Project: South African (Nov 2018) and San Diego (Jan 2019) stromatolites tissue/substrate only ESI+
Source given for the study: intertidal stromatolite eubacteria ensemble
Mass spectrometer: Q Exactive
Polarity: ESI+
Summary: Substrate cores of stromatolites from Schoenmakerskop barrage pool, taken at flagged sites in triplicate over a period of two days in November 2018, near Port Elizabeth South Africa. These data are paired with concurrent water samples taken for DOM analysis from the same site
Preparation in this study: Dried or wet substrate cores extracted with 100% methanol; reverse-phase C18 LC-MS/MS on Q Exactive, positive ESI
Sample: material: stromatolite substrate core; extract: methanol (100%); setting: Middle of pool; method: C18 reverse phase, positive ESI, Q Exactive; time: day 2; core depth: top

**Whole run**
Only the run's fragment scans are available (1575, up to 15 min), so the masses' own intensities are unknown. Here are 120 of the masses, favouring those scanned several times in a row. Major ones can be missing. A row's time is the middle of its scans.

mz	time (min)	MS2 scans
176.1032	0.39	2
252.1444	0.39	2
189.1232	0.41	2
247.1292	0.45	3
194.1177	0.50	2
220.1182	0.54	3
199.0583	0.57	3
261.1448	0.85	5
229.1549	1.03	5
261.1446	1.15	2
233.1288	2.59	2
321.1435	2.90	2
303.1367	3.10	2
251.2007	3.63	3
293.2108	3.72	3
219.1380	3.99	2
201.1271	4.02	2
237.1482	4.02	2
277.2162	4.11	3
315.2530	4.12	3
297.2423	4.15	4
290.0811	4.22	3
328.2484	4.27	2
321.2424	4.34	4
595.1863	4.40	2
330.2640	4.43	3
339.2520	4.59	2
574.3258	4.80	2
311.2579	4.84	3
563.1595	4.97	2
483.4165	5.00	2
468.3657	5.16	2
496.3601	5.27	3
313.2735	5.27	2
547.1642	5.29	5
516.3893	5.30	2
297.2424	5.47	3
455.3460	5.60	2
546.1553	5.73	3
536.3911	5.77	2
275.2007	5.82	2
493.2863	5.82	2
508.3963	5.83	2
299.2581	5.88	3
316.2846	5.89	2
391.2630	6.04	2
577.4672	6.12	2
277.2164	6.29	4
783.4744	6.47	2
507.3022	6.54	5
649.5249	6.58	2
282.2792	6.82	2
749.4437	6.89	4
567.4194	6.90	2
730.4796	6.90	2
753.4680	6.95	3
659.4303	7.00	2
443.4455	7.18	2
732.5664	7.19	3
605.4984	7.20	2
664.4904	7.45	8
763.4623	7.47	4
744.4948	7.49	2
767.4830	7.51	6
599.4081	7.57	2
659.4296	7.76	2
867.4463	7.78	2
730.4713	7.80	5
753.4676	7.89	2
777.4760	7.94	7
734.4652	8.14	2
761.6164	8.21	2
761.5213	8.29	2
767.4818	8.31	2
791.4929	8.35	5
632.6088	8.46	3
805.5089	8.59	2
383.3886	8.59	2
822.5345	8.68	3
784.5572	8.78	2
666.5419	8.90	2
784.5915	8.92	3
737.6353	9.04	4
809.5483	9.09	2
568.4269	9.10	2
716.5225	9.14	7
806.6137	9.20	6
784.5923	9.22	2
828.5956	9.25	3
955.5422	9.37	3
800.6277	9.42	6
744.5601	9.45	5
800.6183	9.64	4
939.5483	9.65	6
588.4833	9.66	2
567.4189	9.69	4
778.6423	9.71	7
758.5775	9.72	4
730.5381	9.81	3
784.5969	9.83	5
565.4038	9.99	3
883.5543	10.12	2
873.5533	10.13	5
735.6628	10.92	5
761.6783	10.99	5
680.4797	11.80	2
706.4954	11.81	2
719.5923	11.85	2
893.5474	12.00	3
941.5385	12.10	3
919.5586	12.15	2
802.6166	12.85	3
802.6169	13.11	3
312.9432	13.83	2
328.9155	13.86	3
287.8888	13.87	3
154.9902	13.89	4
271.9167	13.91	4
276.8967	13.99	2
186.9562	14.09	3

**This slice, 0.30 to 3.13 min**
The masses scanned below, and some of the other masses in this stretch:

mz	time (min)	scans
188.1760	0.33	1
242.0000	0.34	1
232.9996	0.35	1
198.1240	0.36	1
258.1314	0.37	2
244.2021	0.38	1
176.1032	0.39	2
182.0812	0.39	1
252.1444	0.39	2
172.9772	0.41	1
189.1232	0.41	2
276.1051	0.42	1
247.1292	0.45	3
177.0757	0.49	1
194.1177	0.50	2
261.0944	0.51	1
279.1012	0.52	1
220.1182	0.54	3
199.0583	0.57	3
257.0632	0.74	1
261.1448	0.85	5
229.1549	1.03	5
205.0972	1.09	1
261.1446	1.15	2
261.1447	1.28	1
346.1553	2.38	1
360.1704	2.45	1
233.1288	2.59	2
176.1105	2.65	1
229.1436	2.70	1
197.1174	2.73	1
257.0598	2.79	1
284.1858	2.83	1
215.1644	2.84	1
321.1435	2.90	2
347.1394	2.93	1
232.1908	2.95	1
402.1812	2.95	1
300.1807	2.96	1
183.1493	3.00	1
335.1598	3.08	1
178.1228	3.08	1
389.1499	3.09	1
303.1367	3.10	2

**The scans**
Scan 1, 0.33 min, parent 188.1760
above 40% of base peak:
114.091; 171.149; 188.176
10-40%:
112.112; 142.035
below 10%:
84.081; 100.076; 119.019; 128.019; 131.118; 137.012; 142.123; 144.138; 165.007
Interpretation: Formula C9H21N3O, ion [M+H]+. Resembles N8-Acetylspermidine (C(C)(O)=NCCCCNCCCN) but not peak for peak; possibly an isomer.
Fragment ions:
  m/z 100.076 C5H10NO+ loss of C4H12N2
  m/z 112.112 C7H14N+ loss of C2H8N2O
  m/z 114.091 C6H12NO+ loss of C3H10N2
  m/z 131.118 C6H15N2O+ loss of C3H7N
  m/z 171.149 C9H19N2O+ loss of NH3
  m/z 188.176 C9H22N3O+ (precursor)

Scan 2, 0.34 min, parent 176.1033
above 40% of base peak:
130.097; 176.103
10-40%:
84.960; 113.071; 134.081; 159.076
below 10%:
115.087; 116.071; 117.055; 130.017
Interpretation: Ion C6H14N3O3+, likely [M+H]+ of C6H13N3O3; structure open. Estimated probability 0.95.
Chance of each structure for C6H13N3O3 [M+H]+:
  5-Guanidino-2-hydroxypentanoic acid, N=C(N)NCCCC(O)C(=O)O: 0.44
  other: 0.56
Fragment ions:
  m/z 113.071 C5H9N2O+ loss of CH5NO2
  m/z 115.087 C5H11N2O+ loss of CH3NO2
  m/z 116.071 C5H10NO2+ loss of CH4N2O
  m/z 117.055 C5H9O3+ loss of CH5N3
  m/z 130.097 C5H12N3O+ loss of CH2O2
  m/z 134.081 C5H12NO3+ loss of CH2N2
  m/z 159.076 C6H11N2O3+ loss of NH3
  m/z 176.103 C6H14N3O3+ (precursor)

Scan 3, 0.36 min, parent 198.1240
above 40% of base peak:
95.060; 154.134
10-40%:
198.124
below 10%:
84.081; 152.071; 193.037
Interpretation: Composition C9H16N3O2+; not identified further. Estimated probability 0.98.
Chance of each structure for C9H15N3O2 [M+H]+:
  Hercynine, C[N+](C)(C)C(Cc1cnc[nH]1)C(=O)[O-]: 0.36
  CC(CC(=O)O)NCCc1c[nH]cn1: 0.03
  other: 0.61
Fragment ions:
  m/z 84.081 C5H10N+
  m/z 95.060 C5H7N2+
  m/z 152.071 C8H10NO2+ loss of CH6N2
  m/z 154.134 C8H16N3+ loss of CO2
  m/z 198.124 C9H16N3O2+ (precursor)

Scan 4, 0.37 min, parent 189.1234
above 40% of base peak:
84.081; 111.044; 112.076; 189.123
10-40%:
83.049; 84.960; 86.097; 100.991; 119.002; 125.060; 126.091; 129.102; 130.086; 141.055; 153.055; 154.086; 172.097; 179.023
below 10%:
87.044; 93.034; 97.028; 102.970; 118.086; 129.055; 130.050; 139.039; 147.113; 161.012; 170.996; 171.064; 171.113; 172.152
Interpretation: Ion C8H17N2O3+, likely [M+H]+ of C8H16N2O3; structure open. Estimated probability 0.76.
Fragment ions:
  m/z 83.049 C5H7O+
  m/z 84.081 C5H10N+
  m/z 86.097 C5H12N+
  m/z 87.044 C4H7O2+
  m/z 93.034 C6H5O+
  m/z 97.028 C5H5O2+
  m/z 111.044 C6H7O2+
  m/z 112.076 C6H10NO+ loss of C2H7NO2
  m/z 118.086 C5H12NO2+ loss of C3H5NO
  m/z 125.060 C7H9O2+
  m/z 126.091 C7H12NO+ loss of CH5NO2
  m/z 129.055 C6H9O3+ loss of C2H8N2
  m/z 129.102 C6H13N2O+ loss of C2H4O2
  m/z 130.050 C5H8NO3+ loss of C3H9N
  m/z 130.086 C6H12NO2+ loss of C2H5NO
  m/z 147.113 C6H15N2O2+ loss of C2H2O
  m/z 154.086 C8H12NO2+ loss of H2O + NH3
  m/z 171.113 C8H15N2O2+ loss of H2O
  m/z 172.097 C8H14NO3+ loss of NH3
  m/z 189.123 C8H17N2O3+ (precursor)

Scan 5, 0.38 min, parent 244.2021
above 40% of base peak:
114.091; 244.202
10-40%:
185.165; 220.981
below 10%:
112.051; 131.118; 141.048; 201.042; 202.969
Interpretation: Composition C12H26N3O2+; not identified further. This scan alone may not settle the call. Estimated probability 0.95.
Fragment ions:
  m/z 112.051 C4H6N3O+
  m/z 114.091 C6H12NO+
  m/z 131.118 C6H15N2O+
  m/z 185.165 C10H21N2O+ loss of C2H5NO
  m/z 244.202 C12H26N3O2+ (precursor)

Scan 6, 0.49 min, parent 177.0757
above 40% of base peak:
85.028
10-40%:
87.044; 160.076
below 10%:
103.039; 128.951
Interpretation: Ion C7H13O5+, likely [M+H]+ of C7H12O5; structure open. Estimated probability 0.83.
Fragment ions:
  m/z 85.028 C4H5O2+ loss of C3H8O3
  m/z 87.044 C4H7O2+ loss of C3H6O3
  m/z 103.039 C4H7O3+ loss of C3H6O2

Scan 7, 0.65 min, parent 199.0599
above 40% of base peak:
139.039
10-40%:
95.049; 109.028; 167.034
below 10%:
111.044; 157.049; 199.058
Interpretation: Elutes with scan 6, and the two masses fit one molecule, C7H12O5, as [M+H]+ there and [M+Na]+ here. Without that clue: Ion C9H11O5+, likely [M+H]+ of C9H10O5; structure open. Estimated probability 0.87.
Fragment ions:
  m/z 95.049 C6H7O+
  m/z 109.028 C6H5O2+ loss of C3H6O3
  m/z 111.044 C6H7O2+ loss of C3H4O3
  m/z 139.039 C7H7O3+ loss of C2H4O2
  m/z 157.049 C7H9O4+ loss of C2H2O
  m/z 167.034 C8H7O4+ loss of CH4O
  m/z 199.058 C9H11O5+ (precursor)

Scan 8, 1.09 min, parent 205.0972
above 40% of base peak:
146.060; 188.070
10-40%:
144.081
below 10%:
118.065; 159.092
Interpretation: [M+H]+ of Tryptophan (C11H12N2O2); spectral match. NC(Cc1c[nH]c2ccccc12)C(=O)O The spectrum does not separate it from O=C(O)CNCc1c[nH]c2ccccc12.
Fragment ions:
  m/z 118.065 C8H8N+ loss of C3H5NO2
  m/z 144.081 C10H10N+ loss of CH3NO2
  m/z 146.060 C9H8NO+ loss of C2H5NO
  m/z 159.092 C10H11N2+ loss of CH2O2
  m/z 188.070 C11H10NO2+ loss of NH3

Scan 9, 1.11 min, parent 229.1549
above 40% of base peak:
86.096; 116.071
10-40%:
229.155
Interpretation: Ion C11H21N2O3+, likely [M+H]+ of C11H20N2O3; structure open. Estimated probability 0.99.
Chance of each structure for C11H20N2O3 [M+H]+:
  H-Ile-Pro-OH, CCC(C)C(N)C(=O)N1CCCC1C(=O)O: 0.15
  Leucylproline, CC(C)CC(N)C(=O)N1CCCC1C(=O)O: 0.14
  other: 0.71
Fragment ions:
  m/z 86.096 C5H12N+
  m/z 116.071 C5H10NO2+
  m/z 229.155 C11H21N2O3+ (precursor)

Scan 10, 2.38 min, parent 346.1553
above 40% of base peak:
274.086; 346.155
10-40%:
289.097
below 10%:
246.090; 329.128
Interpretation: Ion C21H20N3O2+, likely [M+H]+ of C21H19N3O2; structure open. Estimated probability 0.72.
Fragment ions:
  m/z 246.090 C17H12NO+
  m/z 274.086 C18H12NO2+ loss of C3H8N2
  m/z 289.097 C18H13N2O2+ loss of C3H7N
  m/z 329.128 C21H17N2O2+ loss of NH3
  m/z 346.155 C21H20N3O2+ (precursor)

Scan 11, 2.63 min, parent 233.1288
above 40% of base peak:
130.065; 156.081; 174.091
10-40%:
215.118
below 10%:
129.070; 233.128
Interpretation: Tentatively N-acetyl-l-tryptophanol, CC(=O)NC(CO)Cc1c[nH]c2ccccc12 (C13H16N2O2, [M+H]+). Estimated probability 0.62. Class: Indoles and derivatives.
Chance of each structure for C13H16N2O2 [M+H]+:
  N-acetyl-l-tryptophanol, CC(=O)NC(CO)Cc1c[nH]c2ccccc12: 0.62
  other: 0.38
Fragment ions:
  m/z 129.070 C10H9+
  m/z 130.065 C9H8N+
  m/z 156.081 C11H10N+ loss of C2H7NO2
  m/z 174.091 C11H12NO+ loss of C2H5NO
  m/z 215.118 C13H15N2O+ loss of H2O
  m/z 233.128 C13H17N2O2+ (precursor)

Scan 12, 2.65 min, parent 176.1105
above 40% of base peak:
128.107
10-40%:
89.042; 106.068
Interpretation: Tentatively N-(3-methylsulfanylpropyl)butanamide, CCCC(=O)NCCCSC (C8H17NOS, [M+H]+). Estimated probability 0.59.
Chance of each structure for C8H17NOS [M+H]+:
  N-(3-methylsulfanylpropyl)butanamide, CCCC(=O)NCCCSC: 0.59
  2-methyl-N-(3-methylsulfanylpropyl)propanamide, CSCCCNC(=O)C(C)C: 0.26
  other: 0.15
Fragment ions:
  m/z 89.042 C4H9S+ loss of C4H9NO
  m/z 106.068 C4H12NS+ loss of C4H6O
  m/z 128.107 C7H14NO+ loss of CH4S

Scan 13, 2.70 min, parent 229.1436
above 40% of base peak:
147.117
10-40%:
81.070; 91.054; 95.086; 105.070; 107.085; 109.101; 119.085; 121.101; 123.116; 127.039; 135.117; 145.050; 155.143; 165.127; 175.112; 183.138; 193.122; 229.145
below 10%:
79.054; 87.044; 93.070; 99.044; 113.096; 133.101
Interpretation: Ion C12H21O4+, likely [M+H]+ of C12H20O4; structure open. Estimated probability 0.86.
Fragment ions:
  m/z 79.054 C6H7+
  m/z 81.070 C6H9+
  m/z 87.044 C4H7O2+
  m/z 91.054 C7H7+
  m/z 93.070 C7H9+
  m/z 95.086 C7H11+
  m/z 99.044 C5H7O2+
  m/z 105.070 C8H9+
  m/z 107.085 C8H11+
  m/z 109.101 C8H13+
  m/z 113.096 C7H13O+
  m/z 119.085 C9H11+
  m/z 121.101 C9H13+
  m/z 123.116 C9H15+
  m/z 127.039 C6H7O3+
  m/z 133.101 C10H13+
  m/z 135.117 C10H15+ loss of C2H6O4
  m/z 145.050 C6H9O4+ loss of C6H12
  m/z 147.117 C11H15+
  m/z 155.143 C10H19O+ loss of C2H2O3
  m/z 165.127 C11H17O+ loss of CH2O2 + H2O
  m/z 175.112 C12H15O+ loss of 3 H2O
  m/z 183.138 C11H19O2+ loss of CH2O2
  m/z 193.122 C12H17O2+ loss of 2 H2O
  m/z 229.145 C12H21O4+ (precursor)

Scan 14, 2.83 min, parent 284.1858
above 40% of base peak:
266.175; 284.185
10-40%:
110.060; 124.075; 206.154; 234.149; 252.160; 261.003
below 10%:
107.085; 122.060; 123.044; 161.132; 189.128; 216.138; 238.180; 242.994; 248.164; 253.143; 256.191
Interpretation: Composition C15H26NO4+; not identified further. Estimated probability 0.99.
Fragment ions:
  m/z 107.085 C8H11+
  m/z 110.060 C6H8NO+
  m/z 122.060 C7H8NO+
  m/z 123.044 C7H7O2+
  m/z 124.075 C7H10NO+
  m/z 161.132 C12H17+
  m/z 189.128 C13H17O+
  m/z 206.154 C13H20NO+ loss of C2H6O3
  m/z 216.138 C14H18NO+
  m/z 234.149 C14H20NO2+
  m/z 238.180 C14H24NO2+ loss of CH2O2
  m/z 248.164 C15H22NO2+ loss of 2 H2O
  m/z 252.160 C14H22NO3+ loss of CH4O
  m/z 253.143 C14H21O4+ loss of CH5N
  m/z 256.191 C14H26NO3+ loss of CO
  m/z 266.175 C15H24NO3+ loss of H2O
  m/z 284.185 C15H26NO4+ (precursor)

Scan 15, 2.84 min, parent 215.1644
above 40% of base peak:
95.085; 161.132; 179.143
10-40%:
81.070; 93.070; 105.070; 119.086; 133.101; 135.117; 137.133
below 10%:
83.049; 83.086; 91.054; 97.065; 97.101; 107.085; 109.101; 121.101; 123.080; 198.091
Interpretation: Ion C12H23O3+, likely [M+H]+ of C12H22O3; structure open. Estimated probability 0.84.
Fragment ions:
  m/z 81.070 C6H9+
  m/z 83.049 C5H7O+
  m/z 83.086 C6H11+
  m/z 91.054 C7H7+
  m/z 93.070 C7H9+
  m/z 95.085 C7H11+
  m/z 97.065 C6H9O+
  m/z 97.101 C7H13+
  m/z 105.070 C8H9+
  m/z 107.085 C8H11+
  m/z 109.101 C8H13+
  m/z 119.086 C9H11+
  m/z 121.101 C9H13+
  m/z 133.101 C10H13+
  m/z 135.117 C10H15+
  m/z 137.133 C10H17+ loss of C2H6O3
  m/z 161.132 C12H17+ loss of 3 H2O
  m/z 179.143 C12H19O+ loss of 2 H2O

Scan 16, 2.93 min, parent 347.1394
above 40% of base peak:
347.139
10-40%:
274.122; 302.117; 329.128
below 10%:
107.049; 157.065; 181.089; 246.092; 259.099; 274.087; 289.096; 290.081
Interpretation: C21H19N2O3+ fits the precursor's mass; [M+H]+ of C21H18N2O3. Structure not assigned.
Fragment ions:
  m/z 107.049 C7H7O+
  m/z 157.065 C11H9O+
  m/z 246.092 C17H12NO+
  m/z 259.099 C18H13NO+•
  m/z 274.087 C18H12NO2+ loss of C3H7NO
  m/z 274.122 C19H16NO+ loss of C2H3NO2
  m/z 289.096 C18H13N2O2+ loss of C3H6O
  m/z 290.081 C18H12NO3+ loss of C3H7N
  m/z 302.117 C20H16NO2+ loss of CH3NO
  m/z 329.128 C21H17N2O2+ loss of H2O
  m/z 347.139 C21H19N2O3+ (precursor)

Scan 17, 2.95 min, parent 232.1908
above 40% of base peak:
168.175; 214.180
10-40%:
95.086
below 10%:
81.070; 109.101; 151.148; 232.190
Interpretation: Ion C12H26NO3+, likely [M+H]+ of C12H25NO3; structure open. Estimated probability 0.99. Class: Carboxylic acids and derivatives.
Fragment ions:
  m/z 81.070 C6H9+
  m/z 95.086 C7H11+
  m/z 109.101 C8H13+
  m/z 151.148 C11H19+
  m/z 168.175 C11H22N+ loss of CH2O2 + H2O
  m/z 214.180 C12H24NO2+ loss of H2O
  m/z 232.190 C12H26NO3+ (precursor)

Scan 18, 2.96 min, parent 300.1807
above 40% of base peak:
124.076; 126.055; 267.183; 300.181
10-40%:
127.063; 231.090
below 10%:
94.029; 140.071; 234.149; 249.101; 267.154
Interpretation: Composition C15H26NO5+; not identified further. Estimated probability 0.94.
Fragment ions:
  m/z 94.029 C5H4NO+
  m/z 124.076 C7H10NO+
  m/z 126.055 C6H8NO2+
  m/z 140.071 C7H10NO2+
  m/z 234.149 C14H20NO2+
  m/z 300.181 C15H26NO5+ (precursor)

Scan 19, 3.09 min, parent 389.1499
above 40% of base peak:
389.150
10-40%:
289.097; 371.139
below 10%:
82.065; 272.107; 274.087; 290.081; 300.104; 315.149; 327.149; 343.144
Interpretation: Composition C23H21N2O4+; not identified further. Estimated probability 0.98.
Fragment ions:
  m/z 82.065 C5H8N+
  m/z 272.107 C19H14NO+
  m/z 274.087 C18H12NO2+
  m/z 289.097 C18H13N2O2+
  m/z 290.081 C18H12NO3+ loss of C5H9NO
  m/z 315.149 C21H19N2O+ loss of C2H2O3
  m/z 327.149 C22H19N2O+ loss of CH2O3
  m/z 343.144 C22H19N2O2+ loss of CH2O2
  m/z 371.139 C23H19N2O3+ loss of H2O
  m/z 389.150 C23H21N2O4+ (precursor)

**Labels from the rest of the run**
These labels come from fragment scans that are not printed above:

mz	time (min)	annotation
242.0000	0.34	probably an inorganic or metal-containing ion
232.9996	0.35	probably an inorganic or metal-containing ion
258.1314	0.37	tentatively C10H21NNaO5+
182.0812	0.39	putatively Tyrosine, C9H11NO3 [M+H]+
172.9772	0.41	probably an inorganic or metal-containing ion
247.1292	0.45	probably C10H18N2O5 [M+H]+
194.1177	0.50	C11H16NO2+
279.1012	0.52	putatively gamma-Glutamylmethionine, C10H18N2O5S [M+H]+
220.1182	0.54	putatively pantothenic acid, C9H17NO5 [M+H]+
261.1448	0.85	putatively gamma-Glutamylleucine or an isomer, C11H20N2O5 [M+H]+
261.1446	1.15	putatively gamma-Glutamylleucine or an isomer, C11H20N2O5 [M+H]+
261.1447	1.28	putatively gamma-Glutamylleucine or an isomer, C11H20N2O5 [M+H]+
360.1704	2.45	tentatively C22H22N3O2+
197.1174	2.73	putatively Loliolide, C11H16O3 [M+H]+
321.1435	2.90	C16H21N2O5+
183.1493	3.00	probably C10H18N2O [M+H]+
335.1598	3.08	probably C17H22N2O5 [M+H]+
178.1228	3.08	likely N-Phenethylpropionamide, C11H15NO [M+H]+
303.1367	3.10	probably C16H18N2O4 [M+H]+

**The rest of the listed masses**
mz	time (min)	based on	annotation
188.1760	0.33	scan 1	tentatively N8-Acetylspermidine or an isomer, C9H21N3O [M+H]+
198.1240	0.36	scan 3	C9H16N3O2+
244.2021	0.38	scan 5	probably C12H26N3O2+
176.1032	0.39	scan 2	probably C6H13N3O3 [M+H]+
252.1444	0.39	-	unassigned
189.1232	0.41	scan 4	probably C8H16N2O3 [M+H]+
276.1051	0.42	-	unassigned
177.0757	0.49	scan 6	probably C7H12O5 [M+H]+
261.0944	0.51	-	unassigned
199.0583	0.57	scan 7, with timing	probably C9H10O5 [M+H]+, though it may just be [M+Na]+ of the molecule that gives 177.0757 (C7H12O5)
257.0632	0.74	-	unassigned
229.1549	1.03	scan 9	probably C11H20N2O3 [M+H]+
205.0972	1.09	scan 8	putatively Tryptophan or an isomer, C11H12N2O2 [M+H]+
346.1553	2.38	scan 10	probably C21H19N3O2 [M+H]+
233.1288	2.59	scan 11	tentatively N-acetyl-l-tryptophanol, C13H16N2O2 [M+H]+
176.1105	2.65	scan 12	tentatively N-(3-methylsulfanylpropyl)butanamide, C8H17NOS [M+H]+
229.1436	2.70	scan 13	probably C12H20O4 [M+H]+
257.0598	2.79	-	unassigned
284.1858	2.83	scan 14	C15H26NO4+
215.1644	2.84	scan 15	probably C12H22O3 [M+H]+
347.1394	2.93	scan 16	probably C21H18N2O3 [M+H]+
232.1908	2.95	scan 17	probably C12H25NO3 [M+H]+
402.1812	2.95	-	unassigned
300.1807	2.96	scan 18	C15H26NO5+
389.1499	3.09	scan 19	C23H21N2O4+